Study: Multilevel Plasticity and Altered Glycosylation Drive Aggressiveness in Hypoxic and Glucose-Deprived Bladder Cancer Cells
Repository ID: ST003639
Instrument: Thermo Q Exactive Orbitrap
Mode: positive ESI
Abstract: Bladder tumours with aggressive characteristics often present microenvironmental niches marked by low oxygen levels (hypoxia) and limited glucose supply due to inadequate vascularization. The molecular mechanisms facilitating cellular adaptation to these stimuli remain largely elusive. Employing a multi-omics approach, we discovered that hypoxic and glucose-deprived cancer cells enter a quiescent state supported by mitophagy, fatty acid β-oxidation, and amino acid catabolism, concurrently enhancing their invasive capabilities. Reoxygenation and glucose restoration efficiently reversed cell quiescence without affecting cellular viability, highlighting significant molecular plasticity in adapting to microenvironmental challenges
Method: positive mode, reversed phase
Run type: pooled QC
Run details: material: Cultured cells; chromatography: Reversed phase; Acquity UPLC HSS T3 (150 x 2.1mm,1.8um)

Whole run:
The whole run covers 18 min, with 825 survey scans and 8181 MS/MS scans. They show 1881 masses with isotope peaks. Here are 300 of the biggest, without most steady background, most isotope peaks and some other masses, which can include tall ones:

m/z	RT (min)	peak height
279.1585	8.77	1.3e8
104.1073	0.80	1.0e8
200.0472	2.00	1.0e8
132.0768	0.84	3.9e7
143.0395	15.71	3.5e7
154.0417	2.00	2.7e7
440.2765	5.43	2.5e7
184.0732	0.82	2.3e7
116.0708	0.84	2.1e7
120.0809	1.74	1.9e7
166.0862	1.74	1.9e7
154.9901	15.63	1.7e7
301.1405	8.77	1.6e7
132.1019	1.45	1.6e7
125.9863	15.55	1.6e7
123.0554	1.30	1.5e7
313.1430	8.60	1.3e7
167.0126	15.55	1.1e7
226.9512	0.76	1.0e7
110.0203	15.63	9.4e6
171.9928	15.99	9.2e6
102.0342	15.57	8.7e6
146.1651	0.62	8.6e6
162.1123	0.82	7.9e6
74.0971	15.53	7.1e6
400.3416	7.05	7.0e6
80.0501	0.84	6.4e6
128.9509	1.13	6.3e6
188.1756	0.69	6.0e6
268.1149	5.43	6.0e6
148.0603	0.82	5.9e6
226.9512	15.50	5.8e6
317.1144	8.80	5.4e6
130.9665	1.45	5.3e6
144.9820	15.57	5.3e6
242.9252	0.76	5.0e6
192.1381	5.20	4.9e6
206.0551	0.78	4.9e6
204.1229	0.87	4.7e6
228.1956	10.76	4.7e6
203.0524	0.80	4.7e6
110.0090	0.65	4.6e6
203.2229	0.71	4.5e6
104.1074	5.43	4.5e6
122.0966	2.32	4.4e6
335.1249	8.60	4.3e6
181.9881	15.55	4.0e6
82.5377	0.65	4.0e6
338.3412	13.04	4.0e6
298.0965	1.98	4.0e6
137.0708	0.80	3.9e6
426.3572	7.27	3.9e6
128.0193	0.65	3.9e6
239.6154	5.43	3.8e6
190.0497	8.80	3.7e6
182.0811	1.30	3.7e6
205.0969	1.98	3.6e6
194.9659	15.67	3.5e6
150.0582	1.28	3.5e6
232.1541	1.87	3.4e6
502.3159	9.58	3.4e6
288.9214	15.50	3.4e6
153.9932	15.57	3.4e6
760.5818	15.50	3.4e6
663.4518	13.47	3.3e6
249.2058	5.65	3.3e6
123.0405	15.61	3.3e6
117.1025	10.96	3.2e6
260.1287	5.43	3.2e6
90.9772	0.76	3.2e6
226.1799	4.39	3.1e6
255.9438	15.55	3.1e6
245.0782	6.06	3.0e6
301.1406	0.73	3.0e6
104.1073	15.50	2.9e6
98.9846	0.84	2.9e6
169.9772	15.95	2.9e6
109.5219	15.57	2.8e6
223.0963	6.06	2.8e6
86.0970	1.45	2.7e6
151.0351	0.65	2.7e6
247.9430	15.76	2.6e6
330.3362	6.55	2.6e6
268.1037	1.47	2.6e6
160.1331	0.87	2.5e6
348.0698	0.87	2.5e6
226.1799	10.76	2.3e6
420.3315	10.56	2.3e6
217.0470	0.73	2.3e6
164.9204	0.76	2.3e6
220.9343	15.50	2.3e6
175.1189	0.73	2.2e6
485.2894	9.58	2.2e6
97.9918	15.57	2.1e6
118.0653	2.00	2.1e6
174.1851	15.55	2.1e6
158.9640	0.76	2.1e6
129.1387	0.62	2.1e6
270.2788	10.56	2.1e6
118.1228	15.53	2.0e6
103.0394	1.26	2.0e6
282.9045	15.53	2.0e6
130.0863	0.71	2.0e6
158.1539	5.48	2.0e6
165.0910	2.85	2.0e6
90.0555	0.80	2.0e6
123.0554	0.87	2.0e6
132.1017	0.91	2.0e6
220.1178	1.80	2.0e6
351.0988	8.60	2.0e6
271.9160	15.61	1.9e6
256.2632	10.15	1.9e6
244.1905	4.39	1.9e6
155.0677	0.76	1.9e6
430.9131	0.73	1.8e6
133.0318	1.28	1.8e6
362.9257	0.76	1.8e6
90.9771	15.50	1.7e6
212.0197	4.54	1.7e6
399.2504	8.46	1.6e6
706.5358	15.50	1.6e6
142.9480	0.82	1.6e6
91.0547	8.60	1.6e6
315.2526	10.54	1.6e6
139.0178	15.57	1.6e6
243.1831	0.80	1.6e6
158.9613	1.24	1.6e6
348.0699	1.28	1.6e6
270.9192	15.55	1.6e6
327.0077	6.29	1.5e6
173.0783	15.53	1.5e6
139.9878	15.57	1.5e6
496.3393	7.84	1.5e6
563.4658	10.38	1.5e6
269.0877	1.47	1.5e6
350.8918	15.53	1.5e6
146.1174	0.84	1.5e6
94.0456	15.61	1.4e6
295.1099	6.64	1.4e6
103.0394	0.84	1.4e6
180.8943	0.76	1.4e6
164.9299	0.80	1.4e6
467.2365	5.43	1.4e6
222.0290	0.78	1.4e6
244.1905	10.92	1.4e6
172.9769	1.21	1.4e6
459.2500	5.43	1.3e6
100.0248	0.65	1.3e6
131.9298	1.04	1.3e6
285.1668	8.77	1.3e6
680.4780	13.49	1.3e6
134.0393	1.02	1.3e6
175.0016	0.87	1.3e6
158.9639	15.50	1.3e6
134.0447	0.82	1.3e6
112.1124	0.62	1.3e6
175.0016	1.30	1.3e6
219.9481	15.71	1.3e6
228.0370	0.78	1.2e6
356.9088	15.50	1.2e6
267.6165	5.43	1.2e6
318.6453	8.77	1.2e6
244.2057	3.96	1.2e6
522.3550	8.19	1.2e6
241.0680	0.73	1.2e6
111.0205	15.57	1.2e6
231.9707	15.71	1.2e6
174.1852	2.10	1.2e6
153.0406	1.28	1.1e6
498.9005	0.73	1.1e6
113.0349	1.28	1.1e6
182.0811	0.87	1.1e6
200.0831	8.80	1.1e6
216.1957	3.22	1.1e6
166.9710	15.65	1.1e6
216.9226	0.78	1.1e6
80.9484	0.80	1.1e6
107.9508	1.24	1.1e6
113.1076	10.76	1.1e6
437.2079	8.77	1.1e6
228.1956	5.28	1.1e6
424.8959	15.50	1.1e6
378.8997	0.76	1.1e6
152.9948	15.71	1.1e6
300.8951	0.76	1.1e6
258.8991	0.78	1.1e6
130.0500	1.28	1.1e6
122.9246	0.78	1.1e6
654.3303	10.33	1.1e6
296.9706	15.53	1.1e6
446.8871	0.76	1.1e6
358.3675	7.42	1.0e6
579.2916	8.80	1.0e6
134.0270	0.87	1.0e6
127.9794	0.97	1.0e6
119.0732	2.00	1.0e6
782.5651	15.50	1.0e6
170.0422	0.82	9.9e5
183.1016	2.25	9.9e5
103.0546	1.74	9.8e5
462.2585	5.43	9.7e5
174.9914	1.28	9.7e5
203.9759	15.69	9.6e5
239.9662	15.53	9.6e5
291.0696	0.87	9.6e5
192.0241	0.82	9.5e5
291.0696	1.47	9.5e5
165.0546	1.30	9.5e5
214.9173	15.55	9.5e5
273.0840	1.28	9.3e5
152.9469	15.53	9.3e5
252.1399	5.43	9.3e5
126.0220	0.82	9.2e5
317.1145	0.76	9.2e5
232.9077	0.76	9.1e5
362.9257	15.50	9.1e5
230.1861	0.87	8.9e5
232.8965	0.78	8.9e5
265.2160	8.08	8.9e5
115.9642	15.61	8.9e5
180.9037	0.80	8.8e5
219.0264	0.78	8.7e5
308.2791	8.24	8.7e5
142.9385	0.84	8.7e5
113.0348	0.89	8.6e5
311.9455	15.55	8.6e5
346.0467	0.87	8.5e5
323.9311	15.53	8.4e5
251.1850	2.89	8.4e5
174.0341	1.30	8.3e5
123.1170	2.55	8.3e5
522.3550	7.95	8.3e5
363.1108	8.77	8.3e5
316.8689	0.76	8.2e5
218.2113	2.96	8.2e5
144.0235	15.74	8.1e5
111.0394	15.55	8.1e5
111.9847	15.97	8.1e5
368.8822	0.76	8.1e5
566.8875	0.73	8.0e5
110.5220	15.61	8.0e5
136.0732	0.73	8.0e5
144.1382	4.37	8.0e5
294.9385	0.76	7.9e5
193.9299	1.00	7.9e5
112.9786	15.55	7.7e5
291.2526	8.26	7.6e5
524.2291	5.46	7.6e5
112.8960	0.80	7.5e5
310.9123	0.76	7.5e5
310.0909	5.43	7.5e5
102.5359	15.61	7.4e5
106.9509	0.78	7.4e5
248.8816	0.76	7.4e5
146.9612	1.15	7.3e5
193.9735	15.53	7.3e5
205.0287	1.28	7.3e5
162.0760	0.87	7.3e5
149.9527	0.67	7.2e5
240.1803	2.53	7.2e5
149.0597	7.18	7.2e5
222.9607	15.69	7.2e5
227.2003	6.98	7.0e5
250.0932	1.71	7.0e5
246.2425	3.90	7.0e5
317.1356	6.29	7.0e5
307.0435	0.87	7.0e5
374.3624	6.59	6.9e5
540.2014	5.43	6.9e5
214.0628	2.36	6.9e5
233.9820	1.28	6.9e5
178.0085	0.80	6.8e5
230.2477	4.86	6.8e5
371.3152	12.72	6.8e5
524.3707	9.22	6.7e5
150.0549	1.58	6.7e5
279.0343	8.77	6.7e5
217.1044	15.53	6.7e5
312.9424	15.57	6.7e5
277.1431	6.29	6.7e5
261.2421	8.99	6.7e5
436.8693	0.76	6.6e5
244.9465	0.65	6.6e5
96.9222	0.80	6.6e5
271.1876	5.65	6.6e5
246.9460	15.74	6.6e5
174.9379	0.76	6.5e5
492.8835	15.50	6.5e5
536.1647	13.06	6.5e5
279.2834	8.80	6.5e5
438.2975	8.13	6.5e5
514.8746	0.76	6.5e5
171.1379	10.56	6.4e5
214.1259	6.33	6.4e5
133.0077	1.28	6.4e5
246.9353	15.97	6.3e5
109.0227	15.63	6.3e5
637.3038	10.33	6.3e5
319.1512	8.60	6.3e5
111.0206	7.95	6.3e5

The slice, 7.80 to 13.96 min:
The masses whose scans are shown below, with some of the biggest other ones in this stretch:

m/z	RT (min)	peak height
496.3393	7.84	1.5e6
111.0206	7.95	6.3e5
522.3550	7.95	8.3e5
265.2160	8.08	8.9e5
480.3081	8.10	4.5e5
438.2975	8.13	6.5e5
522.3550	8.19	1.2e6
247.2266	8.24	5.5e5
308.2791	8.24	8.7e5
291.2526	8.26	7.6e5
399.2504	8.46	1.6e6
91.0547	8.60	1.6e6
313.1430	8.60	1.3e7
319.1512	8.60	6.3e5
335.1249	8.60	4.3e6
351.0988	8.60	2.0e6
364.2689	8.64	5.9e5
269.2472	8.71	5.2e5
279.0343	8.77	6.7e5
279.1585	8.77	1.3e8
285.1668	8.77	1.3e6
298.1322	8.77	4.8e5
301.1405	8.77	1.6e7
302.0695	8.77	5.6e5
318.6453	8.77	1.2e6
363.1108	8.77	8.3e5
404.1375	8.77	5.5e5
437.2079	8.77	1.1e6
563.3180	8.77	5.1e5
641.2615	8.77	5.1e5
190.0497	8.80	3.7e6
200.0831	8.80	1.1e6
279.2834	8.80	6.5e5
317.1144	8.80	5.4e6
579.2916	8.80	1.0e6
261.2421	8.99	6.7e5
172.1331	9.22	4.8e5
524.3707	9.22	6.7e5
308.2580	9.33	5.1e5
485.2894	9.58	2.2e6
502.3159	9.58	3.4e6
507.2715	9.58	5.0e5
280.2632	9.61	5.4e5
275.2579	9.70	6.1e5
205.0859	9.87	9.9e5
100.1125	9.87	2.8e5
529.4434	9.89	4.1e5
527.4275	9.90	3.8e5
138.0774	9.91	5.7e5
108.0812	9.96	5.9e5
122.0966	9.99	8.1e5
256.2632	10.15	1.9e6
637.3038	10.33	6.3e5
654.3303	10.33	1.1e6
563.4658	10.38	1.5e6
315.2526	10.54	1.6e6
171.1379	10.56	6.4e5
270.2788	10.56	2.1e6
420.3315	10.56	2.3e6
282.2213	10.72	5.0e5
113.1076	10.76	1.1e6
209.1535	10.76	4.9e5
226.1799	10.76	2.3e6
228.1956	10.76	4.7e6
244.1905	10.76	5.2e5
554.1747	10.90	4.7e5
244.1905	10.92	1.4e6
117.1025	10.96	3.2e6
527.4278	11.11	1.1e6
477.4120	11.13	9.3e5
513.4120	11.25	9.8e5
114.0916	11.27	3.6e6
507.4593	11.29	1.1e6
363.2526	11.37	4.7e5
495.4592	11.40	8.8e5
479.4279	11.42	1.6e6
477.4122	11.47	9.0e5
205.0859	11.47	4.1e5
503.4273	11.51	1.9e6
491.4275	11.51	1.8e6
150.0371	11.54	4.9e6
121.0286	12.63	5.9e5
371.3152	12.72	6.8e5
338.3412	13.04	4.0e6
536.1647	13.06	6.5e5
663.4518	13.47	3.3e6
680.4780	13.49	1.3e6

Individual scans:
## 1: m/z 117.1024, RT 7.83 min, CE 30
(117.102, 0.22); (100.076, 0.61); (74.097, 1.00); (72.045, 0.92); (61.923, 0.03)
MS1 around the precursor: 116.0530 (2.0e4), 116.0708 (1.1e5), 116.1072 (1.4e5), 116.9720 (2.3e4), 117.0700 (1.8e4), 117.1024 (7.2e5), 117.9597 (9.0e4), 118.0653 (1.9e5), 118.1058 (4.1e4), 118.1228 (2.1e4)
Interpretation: Likely 1,1-diethylurea, CCN(CC)C(N)=O (C5H12N2O, [M+H]+). Estimated probability 0.75. Class: Organic carbonic acids and derivatives.
Candidates for C5H12N2O [M+H]+, with the chance of each:
  75% 1,1-diethylurea, CCN(CC)C(N)=O
  25% not listed
Peak formulas, by exact mass:
  117.102 C5H13N2O+ (precursor)
  100.076 C5H10NO+ (NH3 lost)
  74.097 C4H12N+ (HNCO lost)
  72.045 C3H6NO+ (C2H7N lost)

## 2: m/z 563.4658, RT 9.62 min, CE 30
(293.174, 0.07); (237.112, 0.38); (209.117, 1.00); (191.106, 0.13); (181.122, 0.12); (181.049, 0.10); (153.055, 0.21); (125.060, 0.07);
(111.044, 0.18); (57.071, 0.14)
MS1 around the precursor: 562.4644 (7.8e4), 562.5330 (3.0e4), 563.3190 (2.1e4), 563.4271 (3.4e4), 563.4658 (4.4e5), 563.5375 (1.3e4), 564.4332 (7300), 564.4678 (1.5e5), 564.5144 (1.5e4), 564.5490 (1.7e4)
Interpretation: Ion formula C35H63O5+; adduct and structure open. Estimated probability 0.98.
Peak formulas, by exact mass:
  237.112 C13H17O4+
  209.117 C12H17O3+
  181.122 C11H17O2+
  181.049 C9H9O4+
  153.055 C8H9O3+
  125.060 C7H9O2+
  111.044 C6H7O2+
  57.071 C4H9+

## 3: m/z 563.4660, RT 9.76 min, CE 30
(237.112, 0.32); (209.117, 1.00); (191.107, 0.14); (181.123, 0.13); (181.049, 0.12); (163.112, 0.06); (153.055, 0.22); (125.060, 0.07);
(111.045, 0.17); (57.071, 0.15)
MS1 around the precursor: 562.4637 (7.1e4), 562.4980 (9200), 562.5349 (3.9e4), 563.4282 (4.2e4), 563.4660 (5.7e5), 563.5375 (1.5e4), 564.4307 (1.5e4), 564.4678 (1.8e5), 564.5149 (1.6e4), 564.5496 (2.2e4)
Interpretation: Ion formula C35H63O5+; adduct and structure open. Estimated probability 0.98.
Peak formulas, by exact mass:
  237.112 C13H17O4+
  209.117 C12H17O3+
  191.107 C12H15O2+
  181.123 C11H17O2+
  163.112 C11H15O+
  153.055 C8H9O3+
  125.060 C7H9O2+
  111.045 C6H7O2+
  57.071 C4H9+

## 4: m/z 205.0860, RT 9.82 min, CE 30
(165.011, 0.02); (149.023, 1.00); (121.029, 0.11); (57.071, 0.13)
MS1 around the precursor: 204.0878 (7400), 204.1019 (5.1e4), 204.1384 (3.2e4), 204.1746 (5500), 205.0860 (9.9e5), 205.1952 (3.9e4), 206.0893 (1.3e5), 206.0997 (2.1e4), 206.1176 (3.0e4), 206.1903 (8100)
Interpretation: [M+H-H2O]+ of C12H14O4; probably Monobutyl phthalate, CCCCOC(=O)c1ccccc1C(=O)O or a near isomer. Estimated probability 0.86. Class: Benzene and substituted derivatives.
Candidates for C12H14O4 [M+H-H2O]+, with the chance of each:
  41% Monobutyl phthalate, CCCCOC(=O)c1ccccc1C(=O)O
  59% not listed
Peak formulas, by exact mass:
  149.023 C8H5O3+ (C4H8 lost)
  121.029 C7H5O2+ (C5H8O lost)
  57.071 C4H9+

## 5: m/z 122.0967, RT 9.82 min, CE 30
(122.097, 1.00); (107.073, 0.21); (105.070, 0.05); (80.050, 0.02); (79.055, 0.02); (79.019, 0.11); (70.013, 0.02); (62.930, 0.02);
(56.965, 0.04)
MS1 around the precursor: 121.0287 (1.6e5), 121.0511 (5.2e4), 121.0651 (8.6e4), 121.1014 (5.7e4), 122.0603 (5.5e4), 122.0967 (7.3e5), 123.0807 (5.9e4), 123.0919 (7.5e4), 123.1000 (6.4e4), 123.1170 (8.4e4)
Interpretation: Ion C8H12N+, likely [M+H]+ of C8H11N; structure open. Estimated probability 0.95. Class: Benzene and substituted derivatives.
Candidates for C8H11N [M+H]+, with the chance of each:
  28% 2,6-Xylidine, Cc1cccc(C)c1N
  6% 2,5-Xylidine, Cc1ccc(C)c(N)c1
  5% 3,5-Xylidine, Cc1cc(C)cc(N)c1
  4% 2,3-Xylidine, Cc1cccc(N)c1C
  4% 2,4-Dimethylaniline, Cc1ccc(N)c(C)c1
  53% not listed
Peak formulas, by exact mass:
  122.097 C8H12N+ (precursor)
  107.073 C7H9N+•
  105.070 C8H9+ (NH3 lost)
  80.050 C5H6N+ (C3H6 lost)
  79.055 C6H7+ (C2H5N lost)

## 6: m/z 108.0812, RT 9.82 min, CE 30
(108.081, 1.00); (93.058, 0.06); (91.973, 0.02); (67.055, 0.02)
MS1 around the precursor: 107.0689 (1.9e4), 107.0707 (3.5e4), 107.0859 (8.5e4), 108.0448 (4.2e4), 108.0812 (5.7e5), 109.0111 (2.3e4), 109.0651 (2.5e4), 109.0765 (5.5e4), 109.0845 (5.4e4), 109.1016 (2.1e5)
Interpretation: Ion C7H10N+, likely [M+H]+ of C7H9N; structure open. A better scan would help confirm this. Estimated probability 0.83.
Candidates for C7H9N [M+H]+, with the chance of each:
  33% 2,4-Lutidine, Cc1ccnc(C)c1
  8% 3,5-Dimethylpyridine, Cc1cncc(C)c1
  8% 2,5-dimethylpyridine, Cc1ccc(C)nc1
  51% not listed
Peak formulas, by exact mass:
  108.081 C7H10N+ (precursor)
  93.058 C6H7N+•
  67.055 C5H7+ (C2H3N lost)

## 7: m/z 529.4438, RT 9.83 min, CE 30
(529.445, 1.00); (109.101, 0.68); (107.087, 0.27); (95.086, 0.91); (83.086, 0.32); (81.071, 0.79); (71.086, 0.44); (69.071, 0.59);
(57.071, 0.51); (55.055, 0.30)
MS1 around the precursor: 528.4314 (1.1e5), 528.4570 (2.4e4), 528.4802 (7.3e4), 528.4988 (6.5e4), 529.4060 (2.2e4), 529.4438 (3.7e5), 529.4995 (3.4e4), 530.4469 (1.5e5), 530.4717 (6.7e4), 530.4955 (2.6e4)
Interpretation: Low-mass fragments fit 109.101 C8H13+, 107.087 C8H11+, 95.086 C7H11+, 83.086 C6H11+, 81.071 C6H9+, 71.086 C5H11+, 69.071 C5H9+, 57.071 C4H9+, 55.055 C4H7+. Formula: undetermined. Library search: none.

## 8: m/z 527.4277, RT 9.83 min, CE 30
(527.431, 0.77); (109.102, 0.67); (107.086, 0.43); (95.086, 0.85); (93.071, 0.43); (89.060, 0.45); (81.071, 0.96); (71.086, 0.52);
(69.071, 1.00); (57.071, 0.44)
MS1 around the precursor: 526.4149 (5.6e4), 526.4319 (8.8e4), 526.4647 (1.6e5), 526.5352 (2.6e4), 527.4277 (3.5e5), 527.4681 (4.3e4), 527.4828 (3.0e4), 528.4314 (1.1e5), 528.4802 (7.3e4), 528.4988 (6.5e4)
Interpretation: Low-mass fragments fit 109.102 C8H13+, 107.086 C8H11+, 95.086 C7H11+, 93.071 C7H9+, 89.060 C4H9O2+, 81.071 C6H9+, 71.086 C5H11+, 69.071 C5H9+, 57.071 C4H9+. Possible markers: 89.060 (polyethylene glycol unit). Formula: undetermined. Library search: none.

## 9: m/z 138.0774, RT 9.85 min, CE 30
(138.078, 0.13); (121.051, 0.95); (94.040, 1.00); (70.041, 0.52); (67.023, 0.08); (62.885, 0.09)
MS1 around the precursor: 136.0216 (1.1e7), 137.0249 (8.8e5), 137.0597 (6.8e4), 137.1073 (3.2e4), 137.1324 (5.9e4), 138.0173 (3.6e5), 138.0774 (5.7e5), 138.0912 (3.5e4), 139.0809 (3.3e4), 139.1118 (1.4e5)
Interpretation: Ion C5H8N5+, likely [M+H]+ of C5H7N5; structure open. Estimated probability 0.72.
Peak formulas, by exact mass:
  138.078 C5H8N5+ (precursor)
  121.051 C5H5N4+ (NH3 lost)
  94.040 C4H4N3+ (CH4N2 lost)

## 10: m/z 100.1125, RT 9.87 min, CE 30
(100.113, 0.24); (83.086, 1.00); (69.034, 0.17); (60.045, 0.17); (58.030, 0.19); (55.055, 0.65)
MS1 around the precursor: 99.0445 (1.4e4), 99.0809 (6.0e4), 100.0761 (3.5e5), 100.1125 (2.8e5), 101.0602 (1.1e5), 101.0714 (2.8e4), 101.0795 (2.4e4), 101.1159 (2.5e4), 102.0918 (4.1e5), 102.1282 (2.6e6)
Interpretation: Ion formula C6H14N+; adduct and structure open. Estimated probability 1.00.
Peak formulas, by exact mass:
  100.113 C6H14N+ (precursor)
  83.086 C6H11+ (NH3 lost)
  55.055 C4H7+ (C2H7N lost)

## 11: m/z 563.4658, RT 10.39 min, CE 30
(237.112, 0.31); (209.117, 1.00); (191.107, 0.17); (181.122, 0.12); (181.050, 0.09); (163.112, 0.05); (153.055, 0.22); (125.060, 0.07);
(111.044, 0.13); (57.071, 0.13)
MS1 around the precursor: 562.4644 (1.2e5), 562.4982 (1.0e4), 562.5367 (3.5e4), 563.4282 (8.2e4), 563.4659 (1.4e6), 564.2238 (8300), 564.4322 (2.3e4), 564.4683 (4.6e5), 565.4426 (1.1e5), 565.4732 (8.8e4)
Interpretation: Ion formula C35H63O5+; adduct and structure open. Estimated probability 0.98.
Peak formulas, by exact mass:
  237.112 C13H17O4+
  209.117 C12H17O3+
  191.107 C12H15O2+
  181.122 C11H17O2+
  181.050 C9H9O4+
  163.112 C11H15O+
  153.055 C8H9O3+
  125.060 C7H9O2+
  111.044 C6H7O2+
  57.071 C4H9+

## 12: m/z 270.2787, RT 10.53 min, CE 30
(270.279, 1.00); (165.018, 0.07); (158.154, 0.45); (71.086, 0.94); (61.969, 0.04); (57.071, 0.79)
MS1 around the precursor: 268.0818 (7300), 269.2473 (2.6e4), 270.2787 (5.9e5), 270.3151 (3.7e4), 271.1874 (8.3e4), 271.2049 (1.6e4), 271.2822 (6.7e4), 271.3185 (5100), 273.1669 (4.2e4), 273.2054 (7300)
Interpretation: Ion C17H36NO+, likely [M+H]+ of C17H35NO; structure open. Estimated probability 0.82.
Peak formulas, by exact mass:
  270.279 C17H36NO+ (precursor)
  158.154 C9H20NO+
  71.086 C5H11+
  57.071 C4H9+

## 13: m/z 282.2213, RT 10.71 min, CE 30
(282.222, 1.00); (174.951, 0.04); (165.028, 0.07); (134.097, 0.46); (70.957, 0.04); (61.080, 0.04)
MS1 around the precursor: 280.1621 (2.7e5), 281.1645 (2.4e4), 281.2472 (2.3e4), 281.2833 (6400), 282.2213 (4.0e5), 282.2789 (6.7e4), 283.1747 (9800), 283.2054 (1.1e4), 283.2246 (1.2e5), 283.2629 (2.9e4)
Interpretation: Ion formula C20H28N+; adduct and structure open. Estimated probability 0.91.
Peak formulas, by exact mass:
  282.222 C20H28N+ (precursor)
  134.097 C9H12N+

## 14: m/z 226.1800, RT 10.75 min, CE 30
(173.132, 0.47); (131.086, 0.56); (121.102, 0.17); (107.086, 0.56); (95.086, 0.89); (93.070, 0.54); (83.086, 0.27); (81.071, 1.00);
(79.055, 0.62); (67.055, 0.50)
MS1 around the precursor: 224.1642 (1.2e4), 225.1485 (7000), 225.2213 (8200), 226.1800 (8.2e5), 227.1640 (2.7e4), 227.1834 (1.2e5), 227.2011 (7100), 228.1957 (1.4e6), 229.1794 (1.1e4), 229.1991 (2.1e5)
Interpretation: Ion formula C13H24NO2+; adduct and structure open. Estimated probability 1.00.
Peak formulas, by exact mass:
  173.132 C13H17+ (2 H2O + NH3 lost)
  131.086 C10H11+
  121.102 C9H13+
  107.086 C8H11+
  95.086 C7H11+
  93.070 C7H9+
  83.086 C6H11+
  81.071 C6H9+
  79.055 C6H7+
  67.055 C5H7+

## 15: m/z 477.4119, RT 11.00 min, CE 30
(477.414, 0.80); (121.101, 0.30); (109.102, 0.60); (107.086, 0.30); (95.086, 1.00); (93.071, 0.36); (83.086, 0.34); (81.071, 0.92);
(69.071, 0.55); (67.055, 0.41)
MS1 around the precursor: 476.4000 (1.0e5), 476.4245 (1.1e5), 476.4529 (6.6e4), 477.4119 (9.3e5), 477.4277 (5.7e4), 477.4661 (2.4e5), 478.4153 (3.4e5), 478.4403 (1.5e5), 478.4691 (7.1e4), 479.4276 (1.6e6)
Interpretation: Formula only (level 4): ion C31H57OS+; adduct uncertain.
Peak formulas, by exact mass:
  477.414 C31H57OS+ (precursor)
  121.101 C9H13+
  109.102 C8H13+
  107.086 C8H11+
  95.086 C7H11+
  93.071 C7H9+
  83.086 C6H11+
  81.071 C6H9+
  69.071 C5H9+
  67.055 C5H7+

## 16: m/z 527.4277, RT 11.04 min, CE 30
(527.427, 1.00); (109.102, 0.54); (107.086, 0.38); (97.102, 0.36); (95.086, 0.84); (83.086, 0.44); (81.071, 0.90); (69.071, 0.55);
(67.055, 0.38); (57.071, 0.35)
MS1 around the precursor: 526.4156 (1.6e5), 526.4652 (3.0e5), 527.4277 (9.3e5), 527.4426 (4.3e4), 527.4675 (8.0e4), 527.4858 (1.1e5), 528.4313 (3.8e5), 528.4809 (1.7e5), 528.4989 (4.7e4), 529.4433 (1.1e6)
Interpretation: Best formula C35H58OS as [M+H]+; not identified further.
Peak formulas, by exact mass:
  527.427 C35H59OS+ (precursor)
  109.102 C8H13+
  107.086 C8H11+
  97.102 C7H13+
  95.086 C7H11+
  83.086 C6H11+
  81.071 C6H9+
  69.071 C5H9+
  67.055 C5H7+
  57.071 C4H9+

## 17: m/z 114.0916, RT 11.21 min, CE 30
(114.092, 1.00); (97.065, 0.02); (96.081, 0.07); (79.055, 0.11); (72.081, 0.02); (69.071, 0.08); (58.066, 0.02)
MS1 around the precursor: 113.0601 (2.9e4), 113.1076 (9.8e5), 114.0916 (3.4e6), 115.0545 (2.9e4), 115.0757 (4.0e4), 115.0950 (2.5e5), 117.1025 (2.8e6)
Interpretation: Ion formula C6H12NO+; adduct and structure open. Estimated probability 1.00.
Peak formulas, by exact mass:
  114.092 C6H12NO+ (precursor)
  97.065 C6H9O+ (NH3 lost)
  96.081 C6H10N+ (H2O lost)
  79.055 C6H7+ (H2O + NH3 lost)
  72.081 C4H10N+ (C2H2O lost)
  69.071 C5H9+ (CH3NO lost)
  58.066 C3H8N+ (C3H4O lost)

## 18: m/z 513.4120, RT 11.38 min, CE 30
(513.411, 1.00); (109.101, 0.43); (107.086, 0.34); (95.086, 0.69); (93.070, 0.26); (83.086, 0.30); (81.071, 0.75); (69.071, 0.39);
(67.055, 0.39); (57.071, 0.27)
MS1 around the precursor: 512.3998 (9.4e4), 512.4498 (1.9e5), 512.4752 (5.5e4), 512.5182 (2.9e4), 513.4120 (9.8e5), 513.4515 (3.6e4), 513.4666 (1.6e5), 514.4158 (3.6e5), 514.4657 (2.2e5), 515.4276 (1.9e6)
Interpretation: Low-mass fragments fit 109.101 C8H13+, 107.086 C8H11+, 95.086 C7H11+, 93.070 C7H9+, 83.086 C6H11+, 81.071 C6H9+, 69.071 C5H9+, 67.055 C5H7+, 57.071 C4H9+. Formula: undetermined. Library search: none. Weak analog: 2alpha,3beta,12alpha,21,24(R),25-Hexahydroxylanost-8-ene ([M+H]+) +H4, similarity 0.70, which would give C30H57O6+.

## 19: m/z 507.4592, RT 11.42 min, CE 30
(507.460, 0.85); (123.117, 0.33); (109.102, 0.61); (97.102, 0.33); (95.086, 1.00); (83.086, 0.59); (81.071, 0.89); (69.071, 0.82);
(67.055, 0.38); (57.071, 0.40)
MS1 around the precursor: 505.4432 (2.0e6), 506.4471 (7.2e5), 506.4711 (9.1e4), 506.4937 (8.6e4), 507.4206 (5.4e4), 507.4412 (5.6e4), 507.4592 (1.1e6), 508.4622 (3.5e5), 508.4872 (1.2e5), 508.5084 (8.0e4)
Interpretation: Ranked ion formulas (unconfirmed): C33H63OS+, score 0.53. If C33H63OS+: peaks explained: 123.117 C9H15+, 109.102 C8H13+, 97.102 C7H13+, 95.086 C7H11+, 83.086 C6H11+, 81.071 C6H9+, 69.071 C5H9+, 67.055 C5H7+, 57.071 C4H9+. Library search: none.

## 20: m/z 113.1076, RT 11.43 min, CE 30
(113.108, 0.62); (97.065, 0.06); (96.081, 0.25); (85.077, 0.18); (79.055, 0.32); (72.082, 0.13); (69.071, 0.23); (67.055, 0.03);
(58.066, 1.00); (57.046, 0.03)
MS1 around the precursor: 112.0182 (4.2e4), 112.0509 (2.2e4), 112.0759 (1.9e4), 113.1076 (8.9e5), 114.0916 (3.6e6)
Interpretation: Ion C6H13N2+, likely [M+H]+ of C6H12N2; structure open. Estimated probability 0.73.
Peak formulas, by exact mass:
  113.108 C6H13N2+ (precursor)
  96.081 C6H10N+ (NH3 lost)
  85.077 C4H9N2+ (C2H4 lost)
  72.082 C4H10N+ (C2H3N lost)
  69.071 C5H9+ (CH4N2 lost)
  58.066 C3H8N+ (C3H5N lost)

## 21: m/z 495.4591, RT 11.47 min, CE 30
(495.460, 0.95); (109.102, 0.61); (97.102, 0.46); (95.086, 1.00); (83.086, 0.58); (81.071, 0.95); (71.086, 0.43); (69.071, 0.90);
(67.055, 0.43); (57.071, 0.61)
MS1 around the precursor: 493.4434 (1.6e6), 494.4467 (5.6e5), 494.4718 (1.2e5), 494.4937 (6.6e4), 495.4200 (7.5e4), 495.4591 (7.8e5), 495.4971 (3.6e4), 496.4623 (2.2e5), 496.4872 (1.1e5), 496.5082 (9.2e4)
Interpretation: Tentative composition C32H63OS+. Estimated probability 0.64.
Peak formulas, by exact mass:
  495.460 C32H63OS+ (precursor)
  109.102 C8H13+
  97.102 C7H13+
  95.086 C7H11+
  83.086 C6H11+
  81.071 C6H9+
  71.086 C5H11+
  69.071 C5H9+
  67.055 C5H7+
  57.071 C4H9+

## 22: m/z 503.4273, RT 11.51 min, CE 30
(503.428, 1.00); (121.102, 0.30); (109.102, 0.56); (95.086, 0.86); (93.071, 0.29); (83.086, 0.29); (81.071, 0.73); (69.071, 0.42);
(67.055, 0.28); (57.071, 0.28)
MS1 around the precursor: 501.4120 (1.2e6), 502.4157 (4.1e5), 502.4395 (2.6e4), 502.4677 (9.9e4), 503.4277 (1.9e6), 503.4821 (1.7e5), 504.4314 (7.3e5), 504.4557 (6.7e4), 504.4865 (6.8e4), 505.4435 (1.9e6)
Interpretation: Low-mass fragments fit 121.102 C9H13+, 109.102 C8H13+, 95.086 C7H11+, 93.071 C7H9+, 83.086 C6H11+, 81.071 C6H9+, 69.071 C5H9+, 67.055 C5H7+, 57.071 C4H9+. Ranked ion formulas (unconfirmed): C33H59OS+, score 0.42. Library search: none.

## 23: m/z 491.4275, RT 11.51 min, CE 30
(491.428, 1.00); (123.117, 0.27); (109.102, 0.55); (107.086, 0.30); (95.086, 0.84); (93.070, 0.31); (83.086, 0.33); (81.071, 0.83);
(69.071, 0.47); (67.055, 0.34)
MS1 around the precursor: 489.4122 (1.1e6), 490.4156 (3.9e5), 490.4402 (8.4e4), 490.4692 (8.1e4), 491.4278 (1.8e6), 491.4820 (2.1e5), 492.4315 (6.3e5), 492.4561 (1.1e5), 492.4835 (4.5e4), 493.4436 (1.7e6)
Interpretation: Ranked ion formulas (unconfirmed): C32H59OS+, score 0.71. If C32H59OS+: assigned product ions: 123.117 C9H15+, 109.102 C8H13+, 107.086 C8H11+, 95.086 C7H11+, 93.070 C7H9+, 83.086 C6H11+, 81.071 C6H9+, 69.071 C5H9+, 67.055 C5H7+. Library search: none.

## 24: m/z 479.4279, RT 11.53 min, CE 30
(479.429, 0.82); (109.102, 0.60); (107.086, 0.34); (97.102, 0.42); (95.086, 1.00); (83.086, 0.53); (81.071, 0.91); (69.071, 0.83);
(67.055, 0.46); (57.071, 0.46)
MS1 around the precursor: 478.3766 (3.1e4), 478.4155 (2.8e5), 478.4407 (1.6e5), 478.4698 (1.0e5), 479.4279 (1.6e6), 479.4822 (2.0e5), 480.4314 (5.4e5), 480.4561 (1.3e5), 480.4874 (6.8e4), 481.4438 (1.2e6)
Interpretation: Low-mass fragments fit 109.102 C8H13+, 107.086 C8H11+, 97.102 C7H13+, 95.086 C7H11+, 83.086 C6H11+, 81.071 C6H9+, 69.071 C5H9+, 67.055 C5H7+, 57.071 C4H9+. Ranked ion formulas (unconfirmed): C31H59OS+, score 0.46. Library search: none.

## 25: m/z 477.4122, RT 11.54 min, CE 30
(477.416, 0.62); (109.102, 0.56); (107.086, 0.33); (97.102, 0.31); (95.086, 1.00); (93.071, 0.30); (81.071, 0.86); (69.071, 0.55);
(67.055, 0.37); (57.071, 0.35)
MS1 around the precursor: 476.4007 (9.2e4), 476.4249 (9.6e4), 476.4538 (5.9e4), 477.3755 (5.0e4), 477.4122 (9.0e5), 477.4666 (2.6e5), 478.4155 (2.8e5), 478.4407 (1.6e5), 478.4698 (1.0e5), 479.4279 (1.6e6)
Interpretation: Low-mass fragments fit 109.102 C8H13+, 107.086 C8H11+, 97.102 C7H13+, 95.086 C7H11+, 93.071 C7H9+, 81.071 C6H9+, 69.071 C5H9+, 67.055 C5H7+, 57.071 C4H9+. Ranked ion formulas (unconfirmed): C31H57OS+, score 0.46. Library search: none.

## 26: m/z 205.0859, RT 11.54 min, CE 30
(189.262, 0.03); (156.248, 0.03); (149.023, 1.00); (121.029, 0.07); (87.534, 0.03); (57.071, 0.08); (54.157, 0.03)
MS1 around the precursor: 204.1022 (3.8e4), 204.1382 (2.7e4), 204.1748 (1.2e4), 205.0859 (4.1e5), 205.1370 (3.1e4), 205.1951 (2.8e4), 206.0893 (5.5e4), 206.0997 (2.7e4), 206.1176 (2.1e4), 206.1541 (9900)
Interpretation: [M+H-H2O]+ of C12H14O4; probably Monobutyl phthalate, CCCCOC(=O)c1ccccc1C(=O)O or a near isomer. Estimated probability 0.86. Class: Benzene and substituted derivatives.
Candidates for C12H14O4 [M+H-H2O]+, with the chance of each:
  41% Monobutyl phthalate, CCCCOC(=O)c1ccccc1C(=O)O
  59% not listed
Peak formulas, by exact mass:
  149.023 C8H5O3+ (C4H8 lost)
  121.029 C7H5O2+ (C5H8O lost)
  57.071 C4H9+

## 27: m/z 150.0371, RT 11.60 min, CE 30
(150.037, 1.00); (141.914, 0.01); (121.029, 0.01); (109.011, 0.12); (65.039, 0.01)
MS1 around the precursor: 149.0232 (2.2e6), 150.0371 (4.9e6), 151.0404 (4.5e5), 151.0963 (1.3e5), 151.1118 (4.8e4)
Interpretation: Ion formula C8H8NS+; adduct and structure open. Estimated probability 1.00. Class: Benzothiazoles.
Peak formulas, by exact mass:
  150.037 C8H8NS+ (precursor)
  109.011 C6H5S+ (C2H3N lost)
  65.039 C5H5+ (C3H3NS lost)

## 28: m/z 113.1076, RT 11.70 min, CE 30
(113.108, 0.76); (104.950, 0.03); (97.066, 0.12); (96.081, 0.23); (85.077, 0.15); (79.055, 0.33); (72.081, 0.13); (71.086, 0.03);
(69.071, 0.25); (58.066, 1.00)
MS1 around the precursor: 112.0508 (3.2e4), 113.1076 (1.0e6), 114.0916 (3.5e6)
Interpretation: Ion C6H13N2+, likely [M+H]+ of C6H12N2; structure open. Estimated probability 0.73.
Peak formulas, by exact mass:
  113.108 C6H13N2+ (precursor)
  96.081 C6H10N+ (NH3 lost)
  85.077 C4H9N2+ (C2H4 lost)
  72.081 C4H10N+ (C2H3N lost)
  69.071 C5H9+ (CH4N2 lost)
  58.066 C3H8N+ (C3H5N lost)

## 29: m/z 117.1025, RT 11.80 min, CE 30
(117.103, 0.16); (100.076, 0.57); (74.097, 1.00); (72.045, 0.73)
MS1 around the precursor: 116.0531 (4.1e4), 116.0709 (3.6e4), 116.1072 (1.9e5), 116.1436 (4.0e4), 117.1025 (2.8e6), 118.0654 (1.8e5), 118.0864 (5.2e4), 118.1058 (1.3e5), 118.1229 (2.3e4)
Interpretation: Likely 1,1-diethylurea, CCN(CC)C(N)=O (C5H12N2O, [M+H]+). Estimated probability 0.75.
Candidates for C5H12N2O [M+H]+, with the chance of each:
  75% 1,1-diethylurea, CCN(CC)C(N)=O
  25% not listed
Peak formulas, by exact mass:
  117.103 C5H13N2O+ (precursor)
  100.076 C5H10NO+ (NH3 lost)
  74.097 C4H12N+ (HNCO lost)
  72.045 C3H6NO+ (C2H7N lost)

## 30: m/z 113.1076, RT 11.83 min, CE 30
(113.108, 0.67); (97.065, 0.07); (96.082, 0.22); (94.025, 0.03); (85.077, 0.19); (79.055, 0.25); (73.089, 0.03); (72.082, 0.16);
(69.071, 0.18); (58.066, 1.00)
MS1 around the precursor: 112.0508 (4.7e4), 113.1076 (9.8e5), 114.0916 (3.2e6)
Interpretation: Ion C6H13N2+, likely [M+H]+ of C6H12N2; structure open. Estimated probability 0.73.
Peak formulas, by exact mass:
  113.108 C6H13N2+ (precursor)
  96.082 C6H10N+ (NH3 lost)
  85.077 C4H9N2+ (C2H4 lost)
  72.082 C4H10N+ (C2H3N lost)
  69.071 C5H9+ (CH4N2 lost)
  58.066 C3H8N+ (C3H5N lost)

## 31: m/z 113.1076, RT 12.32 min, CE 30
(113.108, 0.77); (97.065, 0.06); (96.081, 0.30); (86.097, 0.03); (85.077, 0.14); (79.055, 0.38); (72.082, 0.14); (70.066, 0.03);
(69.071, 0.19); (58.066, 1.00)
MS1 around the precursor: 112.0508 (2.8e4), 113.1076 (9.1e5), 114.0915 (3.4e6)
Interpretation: Ion C6H13N2+, likely [M+H]+ of C6H12N2; structure open. Estimated probability 0.73.
Peak formulas, by exact mass:
  113.108 C6H13N2+ (precursor)
  96.081 C6H10N+ (NH3 lost)
  85.077 C4H9N2+ (C2H4 lost)
  72.082 C4H10N+ (C2H3N lost)
  69.071 C5H9+ (CH4N2 lost)
  58.066 C3H8N+ (C3H5N lost)

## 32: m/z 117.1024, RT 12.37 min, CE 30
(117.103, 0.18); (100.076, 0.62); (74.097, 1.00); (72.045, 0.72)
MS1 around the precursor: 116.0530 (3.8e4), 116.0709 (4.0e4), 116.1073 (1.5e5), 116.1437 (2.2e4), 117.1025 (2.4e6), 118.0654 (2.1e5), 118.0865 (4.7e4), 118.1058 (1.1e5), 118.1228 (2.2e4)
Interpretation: Likely 1,1-diethylurea, CCN(CC)C(N)=O (C5H12N2O, [M+H]+). Estimated probability 0.75.
Candidates for C5H12N2O [M+H]+, with the chance of each:
  75% 1,1-diethylurea, CCN(CC)C(N)=O
  25% not listed
Peak formulas, by exact mass:
  117.103 C5H13N2O+ (precursor)
  100.076 C5H10NO+ (NH3 lost)
  74.097 C4H12N+ (HNCO lost)
  72.045 C3H6NO+ (C2H7N lost)

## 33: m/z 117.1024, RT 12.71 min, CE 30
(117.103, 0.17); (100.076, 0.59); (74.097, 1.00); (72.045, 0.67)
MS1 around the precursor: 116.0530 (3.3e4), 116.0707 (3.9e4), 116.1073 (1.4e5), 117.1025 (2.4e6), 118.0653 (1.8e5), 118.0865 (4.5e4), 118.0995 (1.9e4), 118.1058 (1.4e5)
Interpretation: Ion formula C5H13N2O+; adduct and structure open. Estimated probability 1.00.
Peak formulas, by exact mass:
  117.103 C5H13N2O+ (precursor)
  100.076 C5H10NO+ (NH3 lost)
  74.097 C4H12N+ (HNCO lost)
  72.045 C3H6NO+ (C2H7N lost)

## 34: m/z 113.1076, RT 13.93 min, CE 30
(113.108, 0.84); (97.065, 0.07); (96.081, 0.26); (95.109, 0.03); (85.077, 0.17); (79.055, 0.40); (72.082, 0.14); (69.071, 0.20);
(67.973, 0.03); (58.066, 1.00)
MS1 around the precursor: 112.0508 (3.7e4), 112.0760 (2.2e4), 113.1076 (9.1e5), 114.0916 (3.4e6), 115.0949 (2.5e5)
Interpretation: Ion C6H13N2+, likely [M+H]+ of C6H12N2; structure open. Estimated probability 0.73.
Peak formulas, by exact mass:
  113.108 C6H13N2+ (precursor)
  96.081 C6H10N+ (NH3 lost)
  85.077 C4H9N2+ (C2H4 lost)
  72.082 C4H10N+ (C2H3N lost)
  69.071 C5H9+ (CH4N2 lost)
  58.066 C3H8N+ (C3H5N lost)

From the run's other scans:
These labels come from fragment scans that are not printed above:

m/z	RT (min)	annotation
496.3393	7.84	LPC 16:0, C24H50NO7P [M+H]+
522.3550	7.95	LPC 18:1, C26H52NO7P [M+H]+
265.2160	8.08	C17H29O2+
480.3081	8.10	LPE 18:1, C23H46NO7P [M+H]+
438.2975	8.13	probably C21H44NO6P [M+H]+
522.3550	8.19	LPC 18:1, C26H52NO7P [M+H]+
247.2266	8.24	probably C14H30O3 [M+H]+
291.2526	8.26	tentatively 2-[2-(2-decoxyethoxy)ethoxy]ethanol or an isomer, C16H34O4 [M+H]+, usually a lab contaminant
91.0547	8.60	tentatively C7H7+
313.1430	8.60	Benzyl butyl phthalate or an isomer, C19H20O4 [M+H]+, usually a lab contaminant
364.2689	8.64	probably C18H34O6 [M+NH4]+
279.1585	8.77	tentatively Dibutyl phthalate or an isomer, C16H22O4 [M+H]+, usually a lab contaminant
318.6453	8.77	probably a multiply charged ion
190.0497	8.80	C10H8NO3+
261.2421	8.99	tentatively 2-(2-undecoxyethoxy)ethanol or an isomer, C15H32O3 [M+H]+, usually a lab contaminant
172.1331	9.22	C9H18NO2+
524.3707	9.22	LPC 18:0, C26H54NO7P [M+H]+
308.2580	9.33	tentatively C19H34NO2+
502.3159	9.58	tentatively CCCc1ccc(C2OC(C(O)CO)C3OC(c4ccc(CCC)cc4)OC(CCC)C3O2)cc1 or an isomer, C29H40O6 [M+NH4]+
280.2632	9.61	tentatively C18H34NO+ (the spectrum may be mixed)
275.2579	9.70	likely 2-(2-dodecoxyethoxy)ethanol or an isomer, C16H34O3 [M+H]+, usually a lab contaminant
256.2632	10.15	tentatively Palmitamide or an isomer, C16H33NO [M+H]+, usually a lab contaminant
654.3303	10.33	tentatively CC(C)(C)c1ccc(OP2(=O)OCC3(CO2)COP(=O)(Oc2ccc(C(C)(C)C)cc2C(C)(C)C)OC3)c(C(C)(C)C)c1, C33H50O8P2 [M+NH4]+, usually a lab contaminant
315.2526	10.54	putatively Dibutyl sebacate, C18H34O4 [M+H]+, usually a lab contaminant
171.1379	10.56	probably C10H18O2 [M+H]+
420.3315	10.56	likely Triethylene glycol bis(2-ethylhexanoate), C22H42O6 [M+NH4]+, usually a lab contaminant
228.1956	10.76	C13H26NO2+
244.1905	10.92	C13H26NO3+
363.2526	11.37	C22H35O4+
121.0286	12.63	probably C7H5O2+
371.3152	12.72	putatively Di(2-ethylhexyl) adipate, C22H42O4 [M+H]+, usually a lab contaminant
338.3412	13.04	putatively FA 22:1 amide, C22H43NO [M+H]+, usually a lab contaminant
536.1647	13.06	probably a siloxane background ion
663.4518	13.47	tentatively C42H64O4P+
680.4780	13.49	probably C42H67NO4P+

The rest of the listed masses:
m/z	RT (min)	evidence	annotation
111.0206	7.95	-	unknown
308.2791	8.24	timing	probably [M+NH4]+ of the molecule that gives 291.2526 (tentatively 2-[2-(2-decoxyethoxy)ethoxy]ethanol or an isomer), usually a lab contaminant
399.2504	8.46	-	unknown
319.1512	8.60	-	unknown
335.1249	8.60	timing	probably [M+Na]+ of the molecule that gives 313.1430 (Benzyl butyl phthalate or an isomer), usually a lab contaminant
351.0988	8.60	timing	probably [M+K]+ of the molecule that gives 313.1430 (Benzyl butyl phthalate or an isomer), usually a lab contaminant
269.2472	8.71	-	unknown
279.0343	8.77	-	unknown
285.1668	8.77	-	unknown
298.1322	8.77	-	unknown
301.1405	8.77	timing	probably [M+Na]+ of the molecule that gives 279.1585 (tentatively Dibutyl phthalate or an isomer), usually a lab contaminant
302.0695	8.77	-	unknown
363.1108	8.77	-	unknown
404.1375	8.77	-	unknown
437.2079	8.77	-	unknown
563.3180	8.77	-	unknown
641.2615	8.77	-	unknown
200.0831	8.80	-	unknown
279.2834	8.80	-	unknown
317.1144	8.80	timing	probably [M+K]+ of the molecule that gives 279.1585 (tentatively Dibutyl phthalate or an isomer), usually a lab contaminant
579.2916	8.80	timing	probably [2M+Na]+ of the molecule that gives 279.1585 (tentatively Dibutyl phthalate or an isomer), usually a lab contaminant
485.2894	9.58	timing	probably [M+H]+ of the molecule that gives 502.3159 (C29H40O6)
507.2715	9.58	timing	probably [M+Na]+ of the molecule that gives 502.3159 (C29H40O6)
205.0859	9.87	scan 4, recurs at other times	likely Monobutyl phthalate or an isomer, C12H14O4 [M+H-H2O]+, usually a lab contaminant (perhaps background, or a peak's tail)
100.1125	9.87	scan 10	C6H14N+
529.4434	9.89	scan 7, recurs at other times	unknown (perhaps background, or a peak's tail)
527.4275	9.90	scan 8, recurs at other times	unknown (perhaps background, or a peak's tail)
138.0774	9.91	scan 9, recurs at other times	probably C5H7N5 [M+H]+ (perhaps background, or a peak's tail)
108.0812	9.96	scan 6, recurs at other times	probably C7H9N [M+H]+ (perhaps background, or a peak's tail)
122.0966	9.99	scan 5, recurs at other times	probably C8H11N [M+H]+ (perhaps background, or a peak's tail)
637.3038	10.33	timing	probably [M+H]+ of the molecule that gives 654.3303 (C33H50O8P2), usually a lab contaminant
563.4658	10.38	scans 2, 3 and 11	C35H63O5+
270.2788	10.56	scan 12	probably C17H35NO [M+H]+
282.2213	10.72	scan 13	C20H28N+
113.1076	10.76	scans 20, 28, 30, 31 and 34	probably C6H12N2 [M+H]+
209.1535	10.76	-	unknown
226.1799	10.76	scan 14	C13H24NO2+
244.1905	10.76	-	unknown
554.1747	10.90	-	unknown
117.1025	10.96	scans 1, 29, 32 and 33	likely 1,1-diethylurea, C5H12N2O [M+H]+, usually a lab contaminant
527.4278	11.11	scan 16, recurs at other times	probably C35H58OS [M+H]+ (perhaps background, or a peak's tail)
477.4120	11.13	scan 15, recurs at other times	C31H57OS+ (perhaps background, or a peak's tail)
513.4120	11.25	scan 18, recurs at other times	unknown (perhaps background, or a peak's tail)
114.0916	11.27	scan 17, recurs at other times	C6H12NO+ (perhaps background, or a peak's tail)
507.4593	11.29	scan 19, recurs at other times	unknown (perhaps background, or a peak's tail)
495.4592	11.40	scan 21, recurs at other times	tentatively C32H63OS+ (perhaps background, or a peak's tail)
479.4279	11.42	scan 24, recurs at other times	unknown (perhaps background, or a peak's tail)
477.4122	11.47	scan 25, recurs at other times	unknown (perhaps background, or a peak's tail)
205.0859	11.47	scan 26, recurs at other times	likely Monobutyl phthalate or an isomer, C12H14O4 [M+H-H2O]+, usually a lab contaminant (perhaps background, or a peak's tail)
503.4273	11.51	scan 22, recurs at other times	unknown (perhaps background, or a peak's tail)
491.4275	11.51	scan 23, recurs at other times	unknown (perhaps background, or a peak's tail)
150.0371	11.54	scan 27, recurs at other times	C8H8NS+ (perhaps background, or a peak's tail)

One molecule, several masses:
- At 8.26 min, 2 masses probably come from one molecule, tentatively 2-[2-(2-decoxyethoxy)ethoxy]ethanol or an isomer (C16H34O4), usually a lab contaminant: 291.2526 [M+H]+ and 308.2791 [M+NH4]+.
- At 8.60 min, 3 masses probably come from one molecule, Benzyl butyl phthalate or an isomer (C19H20O4), usually a lab contaminant: 313.1430 [M+H]+, 335.1249 [M+Na]+ and 351.0988 [M+K]+.
- At 8.77 min, 4 masses probably come from one molecule, tentatively Dibutyl phthalate or an isomer (C16H22O4), usually a lab contaminant: 279.1585 [M+H]+, 301.1405 [M+Na]+, 317.1144 [M+K]+ and 579.2916 [2M+Na]+.
- At 9.58 min, 3 masses probably come from one molecule, tentatively CCCc1ccc(C2OC(C(O)CO)C3OC(c4ccc(CCC)cc4)OC(CCC)C3O2)cc1 or an isomer (C29H40O6): 502.3159 [M+NH4]+, 485.2894 [M+H]+ and 507.2715 [M+Na]+.
- At 10.33 min, 2 masses probably come from one molecule, tentatively CC(C)(C)c1ccc(OP2(=O)OCC3(CO2)COP(=O)(Oc2ccc(C(C)(C)C)cc2C(C)(C)C)OC3)c(C(C)(C)C)c1 (C33H50O8P2), usually a lab contaminant: 654.3303 [M+NH4]+ and 637.3038 [M+H]+.